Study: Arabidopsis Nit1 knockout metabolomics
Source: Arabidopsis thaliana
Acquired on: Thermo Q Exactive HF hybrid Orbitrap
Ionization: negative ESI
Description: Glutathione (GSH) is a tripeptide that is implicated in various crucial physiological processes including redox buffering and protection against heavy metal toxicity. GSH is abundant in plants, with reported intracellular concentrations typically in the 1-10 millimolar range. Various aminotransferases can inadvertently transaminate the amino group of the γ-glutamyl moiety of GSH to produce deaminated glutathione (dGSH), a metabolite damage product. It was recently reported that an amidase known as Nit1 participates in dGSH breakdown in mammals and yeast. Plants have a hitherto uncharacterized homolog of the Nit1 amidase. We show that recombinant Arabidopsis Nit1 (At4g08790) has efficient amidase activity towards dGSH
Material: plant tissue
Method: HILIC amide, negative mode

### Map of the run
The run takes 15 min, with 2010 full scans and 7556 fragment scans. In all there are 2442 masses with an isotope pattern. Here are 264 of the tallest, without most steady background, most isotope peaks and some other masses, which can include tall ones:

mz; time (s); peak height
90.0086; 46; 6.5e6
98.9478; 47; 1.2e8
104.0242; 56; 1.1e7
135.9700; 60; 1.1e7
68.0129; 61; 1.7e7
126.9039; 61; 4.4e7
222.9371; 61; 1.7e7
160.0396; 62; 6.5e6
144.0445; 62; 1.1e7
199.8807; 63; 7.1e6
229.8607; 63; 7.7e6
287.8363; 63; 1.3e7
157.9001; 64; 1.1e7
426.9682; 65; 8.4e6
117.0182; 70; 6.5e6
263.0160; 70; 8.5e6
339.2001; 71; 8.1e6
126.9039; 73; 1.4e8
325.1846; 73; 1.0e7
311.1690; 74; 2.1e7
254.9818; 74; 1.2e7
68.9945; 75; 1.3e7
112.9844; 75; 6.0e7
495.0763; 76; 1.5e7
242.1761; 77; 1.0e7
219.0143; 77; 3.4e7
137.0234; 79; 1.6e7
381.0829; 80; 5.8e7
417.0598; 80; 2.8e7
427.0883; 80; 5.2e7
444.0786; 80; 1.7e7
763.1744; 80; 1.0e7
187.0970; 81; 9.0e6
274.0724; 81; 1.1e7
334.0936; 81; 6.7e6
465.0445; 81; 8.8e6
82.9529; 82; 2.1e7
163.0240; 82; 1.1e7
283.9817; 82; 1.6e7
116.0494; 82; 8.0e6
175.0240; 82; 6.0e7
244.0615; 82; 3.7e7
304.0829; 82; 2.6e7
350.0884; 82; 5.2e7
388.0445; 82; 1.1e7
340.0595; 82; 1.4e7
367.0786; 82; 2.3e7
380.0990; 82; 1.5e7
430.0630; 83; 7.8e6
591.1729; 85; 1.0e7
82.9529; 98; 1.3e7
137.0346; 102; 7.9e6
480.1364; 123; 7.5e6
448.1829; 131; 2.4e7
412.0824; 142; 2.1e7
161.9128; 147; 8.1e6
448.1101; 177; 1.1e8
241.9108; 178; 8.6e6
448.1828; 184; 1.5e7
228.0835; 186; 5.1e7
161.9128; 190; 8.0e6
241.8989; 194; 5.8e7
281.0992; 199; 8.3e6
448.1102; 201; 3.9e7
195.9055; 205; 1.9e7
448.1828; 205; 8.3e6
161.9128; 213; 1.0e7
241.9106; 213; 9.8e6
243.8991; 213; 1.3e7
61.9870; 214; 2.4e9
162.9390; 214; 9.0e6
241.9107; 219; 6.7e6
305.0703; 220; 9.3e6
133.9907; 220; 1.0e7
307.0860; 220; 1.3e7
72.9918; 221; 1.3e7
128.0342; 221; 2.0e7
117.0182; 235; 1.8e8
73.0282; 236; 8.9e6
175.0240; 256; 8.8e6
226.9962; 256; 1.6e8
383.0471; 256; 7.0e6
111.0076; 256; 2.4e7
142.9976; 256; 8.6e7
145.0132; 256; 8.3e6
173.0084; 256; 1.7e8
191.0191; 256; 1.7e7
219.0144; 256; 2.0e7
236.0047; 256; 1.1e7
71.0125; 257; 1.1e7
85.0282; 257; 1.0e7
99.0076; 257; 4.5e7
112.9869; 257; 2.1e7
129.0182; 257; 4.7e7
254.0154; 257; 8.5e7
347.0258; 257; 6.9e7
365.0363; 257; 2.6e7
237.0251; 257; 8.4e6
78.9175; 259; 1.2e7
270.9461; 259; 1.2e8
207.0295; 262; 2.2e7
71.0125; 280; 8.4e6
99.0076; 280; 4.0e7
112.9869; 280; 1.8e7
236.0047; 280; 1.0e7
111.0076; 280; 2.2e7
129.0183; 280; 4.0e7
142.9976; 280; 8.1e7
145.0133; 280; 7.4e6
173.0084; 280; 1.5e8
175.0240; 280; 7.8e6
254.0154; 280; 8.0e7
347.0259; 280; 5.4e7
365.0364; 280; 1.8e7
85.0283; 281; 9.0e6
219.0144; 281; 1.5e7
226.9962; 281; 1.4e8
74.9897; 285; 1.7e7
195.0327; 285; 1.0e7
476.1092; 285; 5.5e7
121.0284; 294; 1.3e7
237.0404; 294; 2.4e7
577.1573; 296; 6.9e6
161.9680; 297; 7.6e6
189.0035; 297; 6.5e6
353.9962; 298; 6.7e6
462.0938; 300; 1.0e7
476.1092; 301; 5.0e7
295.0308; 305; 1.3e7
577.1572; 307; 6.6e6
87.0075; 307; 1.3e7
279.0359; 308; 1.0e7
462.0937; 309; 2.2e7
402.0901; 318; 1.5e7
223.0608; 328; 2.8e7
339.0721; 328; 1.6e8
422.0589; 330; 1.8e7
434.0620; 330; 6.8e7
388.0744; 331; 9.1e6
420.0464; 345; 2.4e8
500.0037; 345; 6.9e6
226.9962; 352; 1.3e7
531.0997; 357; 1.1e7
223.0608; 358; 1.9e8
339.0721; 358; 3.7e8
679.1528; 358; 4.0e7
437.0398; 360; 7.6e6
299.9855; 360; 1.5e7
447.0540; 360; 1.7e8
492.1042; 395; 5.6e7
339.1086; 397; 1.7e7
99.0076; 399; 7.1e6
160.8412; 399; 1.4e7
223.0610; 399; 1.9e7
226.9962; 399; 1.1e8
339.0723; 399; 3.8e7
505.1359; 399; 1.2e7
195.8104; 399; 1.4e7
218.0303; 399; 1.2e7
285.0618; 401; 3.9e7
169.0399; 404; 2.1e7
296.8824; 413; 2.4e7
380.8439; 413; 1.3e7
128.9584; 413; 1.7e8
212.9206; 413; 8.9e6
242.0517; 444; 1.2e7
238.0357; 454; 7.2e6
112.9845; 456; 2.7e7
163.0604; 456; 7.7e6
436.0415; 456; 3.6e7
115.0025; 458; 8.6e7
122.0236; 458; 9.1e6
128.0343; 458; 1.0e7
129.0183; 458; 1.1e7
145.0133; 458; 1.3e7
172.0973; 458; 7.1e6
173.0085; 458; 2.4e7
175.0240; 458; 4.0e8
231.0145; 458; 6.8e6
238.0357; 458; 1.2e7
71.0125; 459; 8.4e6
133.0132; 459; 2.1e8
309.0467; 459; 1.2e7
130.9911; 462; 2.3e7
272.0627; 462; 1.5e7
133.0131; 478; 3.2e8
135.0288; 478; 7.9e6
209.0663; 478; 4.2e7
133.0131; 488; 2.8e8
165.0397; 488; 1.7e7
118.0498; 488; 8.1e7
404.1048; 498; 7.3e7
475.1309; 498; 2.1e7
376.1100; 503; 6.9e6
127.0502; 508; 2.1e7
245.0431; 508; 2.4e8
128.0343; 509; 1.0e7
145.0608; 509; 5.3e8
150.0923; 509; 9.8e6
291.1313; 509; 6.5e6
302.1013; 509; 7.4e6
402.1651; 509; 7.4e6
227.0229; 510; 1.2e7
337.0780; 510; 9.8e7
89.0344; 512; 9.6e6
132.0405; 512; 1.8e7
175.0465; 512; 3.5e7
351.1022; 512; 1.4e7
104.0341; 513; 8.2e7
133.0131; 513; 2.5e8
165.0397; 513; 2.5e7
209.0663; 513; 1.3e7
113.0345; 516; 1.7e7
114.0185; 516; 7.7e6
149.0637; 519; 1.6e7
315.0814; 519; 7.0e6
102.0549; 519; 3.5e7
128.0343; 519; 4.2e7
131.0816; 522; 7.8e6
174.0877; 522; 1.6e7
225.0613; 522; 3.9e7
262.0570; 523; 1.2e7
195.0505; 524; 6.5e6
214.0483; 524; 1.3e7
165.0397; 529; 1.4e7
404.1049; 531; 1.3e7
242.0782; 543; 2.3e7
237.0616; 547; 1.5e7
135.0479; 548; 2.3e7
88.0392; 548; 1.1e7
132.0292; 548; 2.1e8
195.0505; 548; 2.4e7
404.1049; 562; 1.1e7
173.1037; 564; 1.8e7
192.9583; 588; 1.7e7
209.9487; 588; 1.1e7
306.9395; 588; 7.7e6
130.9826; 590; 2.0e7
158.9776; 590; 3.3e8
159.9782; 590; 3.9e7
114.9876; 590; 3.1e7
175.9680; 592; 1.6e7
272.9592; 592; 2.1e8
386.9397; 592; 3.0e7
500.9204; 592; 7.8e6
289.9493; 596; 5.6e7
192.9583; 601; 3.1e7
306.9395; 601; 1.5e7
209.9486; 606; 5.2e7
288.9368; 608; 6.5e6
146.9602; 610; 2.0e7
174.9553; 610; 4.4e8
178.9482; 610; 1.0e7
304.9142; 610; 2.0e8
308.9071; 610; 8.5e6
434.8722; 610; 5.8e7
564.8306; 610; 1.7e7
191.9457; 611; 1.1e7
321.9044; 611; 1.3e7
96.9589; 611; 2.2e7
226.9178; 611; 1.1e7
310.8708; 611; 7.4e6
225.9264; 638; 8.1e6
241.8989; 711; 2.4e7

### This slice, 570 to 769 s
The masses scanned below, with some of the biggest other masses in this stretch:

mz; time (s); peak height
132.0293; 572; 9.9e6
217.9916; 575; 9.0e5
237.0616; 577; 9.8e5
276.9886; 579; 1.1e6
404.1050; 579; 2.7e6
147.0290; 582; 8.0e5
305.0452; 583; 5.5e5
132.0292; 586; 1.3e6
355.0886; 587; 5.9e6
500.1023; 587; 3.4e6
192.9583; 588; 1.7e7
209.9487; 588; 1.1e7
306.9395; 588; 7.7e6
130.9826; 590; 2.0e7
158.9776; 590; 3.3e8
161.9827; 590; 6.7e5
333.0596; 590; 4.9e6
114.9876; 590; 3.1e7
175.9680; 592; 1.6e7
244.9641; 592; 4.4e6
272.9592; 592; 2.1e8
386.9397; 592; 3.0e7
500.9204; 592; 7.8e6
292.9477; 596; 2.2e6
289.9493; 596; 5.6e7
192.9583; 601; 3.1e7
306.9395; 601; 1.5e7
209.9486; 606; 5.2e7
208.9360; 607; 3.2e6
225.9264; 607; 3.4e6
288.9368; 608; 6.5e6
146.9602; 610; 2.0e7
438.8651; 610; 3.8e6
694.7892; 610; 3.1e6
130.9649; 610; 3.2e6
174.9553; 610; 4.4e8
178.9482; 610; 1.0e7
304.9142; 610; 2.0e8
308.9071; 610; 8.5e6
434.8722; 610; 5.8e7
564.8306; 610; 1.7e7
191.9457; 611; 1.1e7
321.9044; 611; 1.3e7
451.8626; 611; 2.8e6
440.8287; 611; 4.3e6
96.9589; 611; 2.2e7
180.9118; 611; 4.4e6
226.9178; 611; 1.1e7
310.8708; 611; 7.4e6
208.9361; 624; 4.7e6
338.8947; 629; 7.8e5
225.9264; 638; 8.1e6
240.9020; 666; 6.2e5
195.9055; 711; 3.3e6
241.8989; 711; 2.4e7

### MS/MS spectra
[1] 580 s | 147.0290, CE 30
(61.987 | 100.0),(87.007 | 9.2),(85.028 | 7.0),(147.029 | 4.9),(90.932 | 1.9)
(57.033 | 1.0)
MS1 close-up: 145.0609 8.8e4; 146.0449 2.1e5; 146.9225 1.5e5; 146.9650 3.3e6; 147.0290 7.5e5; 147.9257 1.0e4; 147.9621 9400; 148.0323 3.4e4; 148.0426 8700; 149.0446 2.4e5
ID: Composition C5H7O5-; not identified further. Much of the strong signal is not assigned to this ion. The spectrum may be mixed.

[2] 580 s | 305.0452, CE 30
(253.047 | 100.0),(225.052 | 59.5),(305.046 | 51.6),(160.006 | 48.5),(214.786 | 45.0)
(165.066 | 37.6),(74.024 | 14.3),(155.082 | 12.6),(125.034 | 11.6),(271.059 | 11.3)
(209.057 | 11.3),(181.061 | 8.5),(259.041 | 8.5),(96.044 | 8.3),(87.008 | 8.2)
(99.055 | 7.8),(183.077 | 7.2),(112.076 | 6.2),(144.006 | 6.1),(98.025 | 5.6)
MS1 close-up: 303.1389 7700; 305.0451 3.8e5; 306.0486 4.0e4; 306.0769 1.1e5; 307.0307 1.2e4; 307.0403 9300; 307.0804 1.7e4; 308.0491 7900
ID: Candidate ion formulas, none certain: C10H13N2O7S- 0.77; C10H15N2O5P2- 0.22. If C10H13N2O7S-: assigned ions: 183.077 C8H11N2O3-, 181.061 C8H9N2O3-, 165.066 C8H9N2O2-, 160.006 C5H6NO3S-, 155.082 C7H11N2O2-, 125.034 C5H5N2O2-, 112.076 C6H10NO-, 99.055 C4H7N2O-, 98.025 C4H4NO2-, 96.044 C5H6NO-, 87.008 C3H3O3-, 74.024 C2H4NO2-.

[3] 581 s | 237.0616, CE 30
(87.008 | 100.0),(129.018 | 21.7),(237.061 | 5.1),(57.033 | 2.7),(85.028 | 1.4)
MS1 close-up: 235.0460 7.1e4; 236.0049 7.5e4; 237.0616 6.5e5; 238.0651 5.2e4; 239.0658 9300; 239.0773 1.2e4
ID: [M-H]- of C8H14O8; best candidate, uncertain: O=C(O)C(=O)CC(O)C(O)C(O)C(O)CO.
Ranked candidates for C8H14O8 [M-H]-: O=C(O)C(=O)CC(O)C(O)C(O)C(O)CO: 0.52; 3-Deoxy-manno-oct-2-ulosonic acid, O=C(O)C1(O)CC(O)C(O)C(C(O)CO)O1: 0.26; other: 0.22
Assigned peaks: 237.061 C8H13O8- (precursor); 129.018 C5H5O4-; 87.008 C3H3O3-

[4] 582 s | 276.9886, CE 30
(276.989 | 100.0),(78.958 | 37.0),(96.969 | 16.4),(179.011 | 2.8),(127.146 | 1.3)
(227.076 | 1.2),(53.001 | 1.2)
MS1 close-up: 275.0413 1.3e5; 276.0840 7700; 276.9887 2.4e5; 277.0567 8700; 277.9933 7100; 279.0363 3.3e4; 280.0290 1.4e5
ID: [M-H]- of C5H12O9P2; probably 3-Methyl-1,2,3,4-tetrahydroxybutane-1,3-cyclic bisphosphate, CC1(CO)OP(=O)(O)OP(=O)(O)OCC1O or a near isomer.
Ranked candidates for C5H12O9P2 [M-H]-: 3-Methyl-1,2,3,4-tetrahydroxybutane-1,3-cyclic bisphosphate, CC1(CO)OP(=O)(O)OP(=O)(O)OCC1O: 0.27; [2-(phosphonooxymethyl)oxolan-3-yl] dihydrogen phosphate, O=P(O)(O)OCC1OCCC1OP(=O)(O)O: 0.15; other: 0.58
Assigned peaks: 276.989 C5H11O9P2- (precursor); 179.011 C5H8O5P-; 96.969 H2O4P-; 78.958 O3P-

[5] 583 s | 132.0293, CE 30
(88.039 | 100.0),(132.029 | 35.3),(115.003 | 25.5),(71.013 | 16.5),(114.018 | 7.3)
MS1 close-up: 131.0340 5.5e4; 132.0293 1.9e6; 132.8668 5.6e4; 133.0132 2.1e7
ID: [M-H]- of C4H7NO4; best candidate, uncertain: Aspartic acid, NC(CC(=O)O)C(=O)O. Likely class: Carboxylic acids and derivatives.
Ranked candidates for C4H7NO4 [M-H]-: Aspartic acid, NC(CC(=O)O)C(=O)O: 0.55; other: 0.45
Assigned peaks: 132.029 C4H6NO4- (precursor); 115.003 C4H3O4-; 114.018 C4H4NO3-; 88.039 C3H6NO2-; 71.013 C3H3O2-

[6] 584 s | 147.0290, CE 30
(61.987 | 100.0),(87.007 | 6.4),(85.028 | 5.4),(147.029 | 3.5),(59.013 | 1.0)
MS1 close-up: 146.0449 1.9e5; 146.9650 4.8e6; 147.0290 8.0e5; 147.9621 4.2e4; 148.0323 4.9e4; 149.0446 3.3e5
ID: Tentative composition C5H7O5-. A better scan would help confirm this. Much of the strong signal is not assigned to this ion. The spectrum may be mixed.

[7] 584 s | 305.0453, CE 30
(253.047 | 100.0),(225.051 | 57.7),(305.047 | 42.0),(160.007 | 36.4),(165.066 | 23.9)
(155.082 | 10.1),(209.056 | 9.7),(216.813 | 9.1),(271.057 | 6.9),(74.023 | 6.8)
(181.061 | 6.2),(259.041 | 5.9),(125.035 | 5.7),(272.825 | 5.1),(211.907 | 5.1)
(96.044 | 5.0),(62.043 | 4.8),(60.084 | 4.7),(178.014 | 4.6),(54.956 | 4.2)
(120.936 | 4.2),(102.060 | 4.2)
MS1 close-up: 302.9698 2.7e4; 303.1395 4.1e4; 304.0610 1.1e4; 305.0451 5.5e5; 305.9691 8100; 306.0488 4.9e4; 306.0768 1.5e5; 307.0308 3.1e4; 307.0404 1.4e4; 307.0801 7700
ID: Tentative composition C10H13N2O7S-.
Assigned peaks: 271.057 C10H11N2O7-; 209.056 C9H9N2O4-; 181.061 C8H9N2O3-; 165.066 C8H9N2O2-; 160.007 C5H6NO3S-; 155.082 C7H11N2O2-; 125.035 C5H5N2O2-; 96.044 C5H6NO-; 74.023 C2H4NO2-

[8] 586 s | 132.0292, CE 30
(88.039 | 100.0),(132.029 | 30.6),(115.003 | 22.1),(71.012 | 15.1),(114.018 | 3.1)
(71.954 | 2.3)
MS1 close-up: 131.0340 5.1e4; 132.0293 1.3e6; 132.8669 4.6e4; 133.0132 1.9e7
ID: [M-H]- of C4H7NO4; best candidate, uncertain: Aspartic acid, NC(CC(=O)O)C(=O)O.
Ranked candidates for C4H7NO4 [M-H]-: Aspartic acid, NC(CC(=O)O)C(=O)O: 0.55; other: 0.45
Assigned peaks: 132.029 C4H6NO4- (precursor); 115.003 C4H3O4-; 88.039 C3H6NO2-; 71.012 C3H3O2-

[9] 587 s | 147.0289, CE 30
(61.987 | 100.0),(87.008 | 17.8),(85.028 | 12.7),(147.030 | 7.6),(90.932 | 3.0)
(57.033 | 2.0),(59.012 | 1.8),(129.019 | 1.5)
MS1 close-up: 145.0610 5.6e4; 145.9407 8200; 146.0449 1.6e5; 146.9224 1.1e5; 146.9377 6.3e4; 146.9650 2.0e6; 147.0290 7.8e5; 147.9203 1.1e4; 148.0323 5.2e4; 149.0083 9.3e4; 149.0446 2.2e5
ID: Composition C5H7O5-; not identified further. Much of the strong signal is not assigned to this ion. The spectrum may be mixed.

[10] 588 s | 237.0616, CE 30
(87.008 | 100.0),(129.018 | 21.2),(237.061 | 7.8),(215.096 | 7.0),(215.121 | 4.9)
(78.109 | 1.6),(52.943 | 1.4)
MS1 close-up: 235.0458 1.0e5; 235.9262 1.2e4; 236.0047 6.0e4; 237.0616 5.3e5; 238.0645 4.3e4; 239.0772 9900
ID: Tentative composition C8H13O8-.
Assigned peaks: 237.061 C8H13O8- (precursor); 129.018 C5H5O4-; 87.008 C3H3O3-

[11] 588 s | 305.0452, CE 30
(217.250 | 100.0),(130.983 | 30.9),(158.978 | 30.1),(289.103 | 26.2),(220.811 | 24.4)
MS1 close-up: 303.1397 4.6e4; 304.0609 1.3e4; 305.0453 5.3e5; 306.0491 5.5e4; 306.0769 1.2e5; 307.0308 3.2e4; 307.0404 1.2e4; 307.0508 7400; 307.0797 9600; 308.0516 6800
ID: Tentative composition C10H13N2O7S-. A better scan would help confirm this. Much of the strong signal is not assigned to this ion.

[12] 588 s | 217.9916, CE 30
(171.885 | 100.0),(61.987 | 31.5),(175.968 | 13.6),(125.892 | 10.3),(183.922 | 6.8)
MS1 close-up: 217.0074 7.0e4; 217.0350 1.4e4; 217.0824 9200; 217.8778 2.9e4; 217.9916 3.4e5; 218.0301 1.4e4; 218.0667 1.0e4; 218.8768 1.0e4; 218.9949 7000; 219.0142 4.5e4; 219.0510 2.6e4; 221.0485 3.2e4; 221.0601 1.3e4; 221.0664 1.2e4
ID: Reads as inorganic or metal-containing ion.

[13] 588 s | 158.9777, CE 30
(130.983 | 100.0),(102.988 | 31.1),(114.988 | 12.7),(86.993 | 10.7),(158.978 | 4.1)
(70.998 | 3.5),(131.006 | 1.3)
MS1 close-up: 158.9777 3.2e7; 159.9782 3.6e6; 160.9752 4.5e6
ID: Reads as magnesium adduct ion (MgC3H3O6-).

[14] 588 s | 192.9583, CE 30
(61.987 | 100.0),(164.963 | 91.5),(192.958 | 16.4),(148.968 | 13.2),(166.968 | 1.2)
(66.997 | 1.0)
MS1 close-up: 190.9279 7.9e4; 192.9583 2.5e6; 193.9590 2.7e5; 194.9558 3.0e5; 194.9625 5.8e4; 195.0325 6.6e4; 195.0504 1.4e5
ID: Mass differences fit CO to 164.963, CO2 to 148.968.

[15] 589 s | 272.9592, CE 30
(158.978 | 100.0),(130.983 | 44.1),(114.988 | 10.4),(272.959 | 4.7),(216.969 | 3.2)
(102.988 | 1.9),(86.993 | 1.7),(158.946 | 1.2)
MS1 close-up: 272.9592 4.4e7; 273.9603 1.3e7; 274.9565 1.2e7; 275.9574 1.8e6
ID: Reads as inorganic or metal-containing ion.

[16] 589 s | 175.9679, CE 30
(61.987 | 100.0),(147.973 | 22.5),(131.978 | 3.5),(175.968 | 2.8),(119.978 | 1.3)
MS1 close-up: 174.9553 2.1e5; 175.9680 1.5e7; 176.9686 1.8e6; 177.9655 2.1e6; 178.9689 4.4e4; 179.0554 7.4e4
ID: Reads as inorganic or metal-containing ion.

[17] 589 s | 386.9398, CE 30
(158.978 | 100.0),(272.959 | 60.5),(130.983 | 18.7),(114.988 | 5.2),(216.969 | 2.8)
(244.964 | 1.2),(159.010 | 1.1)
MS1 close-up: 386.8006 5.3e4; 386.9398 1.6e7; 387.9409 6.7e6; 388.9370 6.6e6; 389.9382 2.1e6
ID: Reads as inorganic or metal-containing ion.

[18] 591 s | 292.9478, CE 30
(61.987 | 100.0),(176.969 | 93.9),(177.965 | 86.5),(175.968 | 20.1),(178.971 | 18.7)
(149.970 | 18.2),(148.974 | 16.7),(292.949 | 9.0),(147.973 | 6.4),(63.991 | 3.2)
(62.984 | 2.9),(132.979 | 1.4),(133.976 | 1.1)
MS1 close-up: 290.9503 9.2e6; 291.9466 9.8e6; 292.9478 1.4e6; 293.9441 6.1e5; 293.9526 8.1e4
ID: Reads as inorganic or metal-containing ion.

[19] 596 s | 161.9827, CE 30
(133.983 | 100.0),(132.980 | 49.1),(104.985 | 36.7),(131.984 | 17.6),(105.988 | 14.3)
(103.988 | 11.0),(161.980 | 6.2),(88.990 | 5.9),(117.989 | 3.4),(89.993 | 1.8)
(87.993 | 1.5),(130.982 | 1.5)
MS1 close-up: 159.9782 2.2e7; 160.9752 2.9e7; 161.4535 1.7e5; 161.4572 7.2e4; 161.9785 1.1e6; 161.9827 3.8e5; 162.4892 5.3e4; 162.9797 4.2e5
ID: Reads as inorganic or metal-containing ion. The spectrum may be mixed.

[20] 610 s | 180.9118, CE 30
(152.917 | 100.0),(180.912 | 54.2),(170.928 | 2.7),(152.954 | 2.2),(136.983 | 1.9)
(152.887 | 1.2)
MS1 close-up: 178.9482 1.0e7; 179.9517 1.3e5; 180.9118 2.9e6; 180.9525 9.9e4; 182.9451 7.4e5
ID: Reads as inorganic or metal-containing ion.

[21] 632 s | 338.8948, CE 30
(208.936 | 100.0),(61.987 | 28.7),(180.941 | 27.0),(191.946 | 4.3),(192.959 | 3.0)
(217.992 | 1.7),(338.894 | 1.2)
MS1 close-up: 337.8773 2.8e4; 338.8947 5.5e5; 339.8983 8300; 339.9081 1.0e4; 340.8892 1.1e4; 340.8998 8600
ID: Reads as inorganic or metal-containing ion.

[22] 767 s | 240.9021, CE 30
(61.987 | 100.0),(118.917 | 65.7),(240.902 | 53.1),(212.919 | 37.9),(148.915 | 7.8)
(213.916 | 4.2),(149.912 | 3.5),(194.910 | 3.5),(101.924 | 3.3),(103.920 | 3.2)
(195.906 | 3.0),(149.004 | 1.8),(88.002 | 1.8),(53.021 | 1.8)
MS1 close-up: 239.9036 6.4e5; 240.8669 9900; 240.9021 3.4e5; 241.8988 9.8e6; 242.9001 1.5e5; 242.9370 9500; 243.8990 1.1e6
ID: Reads as inorganic or metal-containing ion.

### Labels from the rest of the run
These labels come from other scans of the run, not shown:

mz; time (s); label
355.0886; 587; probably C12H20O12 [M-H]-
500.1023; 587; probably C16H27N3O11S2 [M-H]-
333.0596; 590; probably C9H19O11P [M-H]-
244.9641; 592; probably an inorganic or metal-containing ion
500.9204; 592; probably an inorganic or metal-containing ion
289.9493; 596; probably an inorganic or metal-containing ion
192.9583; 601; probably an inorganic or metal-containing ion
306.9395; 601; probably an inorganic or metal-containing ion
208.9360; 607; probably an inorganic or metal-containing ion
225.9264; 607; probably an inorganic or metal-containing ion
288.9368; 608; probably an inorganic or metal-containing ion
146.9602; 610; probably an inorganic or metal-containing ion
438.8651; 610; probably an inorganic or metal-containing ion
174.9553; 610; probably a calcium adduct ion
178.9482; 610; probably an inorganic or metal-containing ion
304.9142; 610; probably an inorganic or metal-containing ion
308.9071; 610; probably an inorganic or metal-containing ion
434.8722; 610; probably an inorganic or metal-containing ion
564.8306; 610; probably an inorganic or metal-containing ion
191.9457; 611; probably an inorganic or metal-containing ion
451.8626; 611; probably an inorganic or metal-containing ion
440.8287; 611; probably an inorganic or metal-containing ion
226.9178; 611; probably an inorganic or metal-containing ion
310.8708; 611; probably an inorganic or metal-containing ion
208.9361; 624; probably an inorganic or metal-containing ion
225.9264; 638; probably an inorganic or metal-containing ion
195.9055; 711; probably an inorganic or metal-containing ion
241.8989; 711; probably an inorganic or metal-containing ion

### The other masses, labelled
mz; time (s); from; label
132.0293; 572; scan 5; tentatively Aspartic acid, C4H7NO4 [M-H]-
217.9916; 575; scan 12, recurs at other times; probably an inorganic or metal-containing ion (perhaps background, or a peak's tail)
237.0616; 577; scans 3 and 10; tentatively O=C(O)C(=O)CC(O)C(O)C(O)C(O)CO, C8H14O8 [M-H]-
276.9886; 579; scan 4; likely 3-Methyl-1,2,3,4-tetrahydroxybutane-1,3-cyclic bisphosphate or an isomer, C5H12O9P2 [M-H]-
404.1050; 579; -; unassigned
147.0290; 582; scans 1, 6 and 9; probably C5H7O5- (the spectrum may be mixed)
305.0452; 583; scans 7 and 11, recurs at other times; tentatively C10H13N2O7S- (perhaps background, or a peak's tail)
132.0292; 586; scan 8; tentatively Aspartic acid, C4H7NO4 [M-H]-
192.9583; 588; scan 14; unassigned
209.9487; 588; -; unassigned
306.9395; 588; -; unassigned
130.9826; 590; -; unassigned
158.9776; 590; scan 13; probably a magnesium adduct ion
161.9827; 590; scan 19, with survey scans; probably an isotope peak of 159.9782
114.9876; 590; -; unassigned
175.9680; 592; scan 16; probably an inorganic or metal-containing ion
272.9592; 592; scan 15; probably an inorganic or metal-containing ion
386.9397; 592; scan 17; probably an inorganic or metal-containing ion
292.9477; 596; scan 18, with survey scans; probably an isotope peak of 289.9493
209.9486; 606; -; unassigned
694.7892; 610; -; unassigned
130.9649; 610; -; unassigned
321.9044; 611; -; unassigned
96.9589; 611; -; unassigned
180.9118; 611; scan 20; probably an inorganic or metal-containing ion
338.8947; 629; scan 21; probably an inorganic or metal-containing ion
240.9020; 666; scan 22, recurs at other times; probably an inorganic or metal-containing ion (perhaps background, or a peak's tail)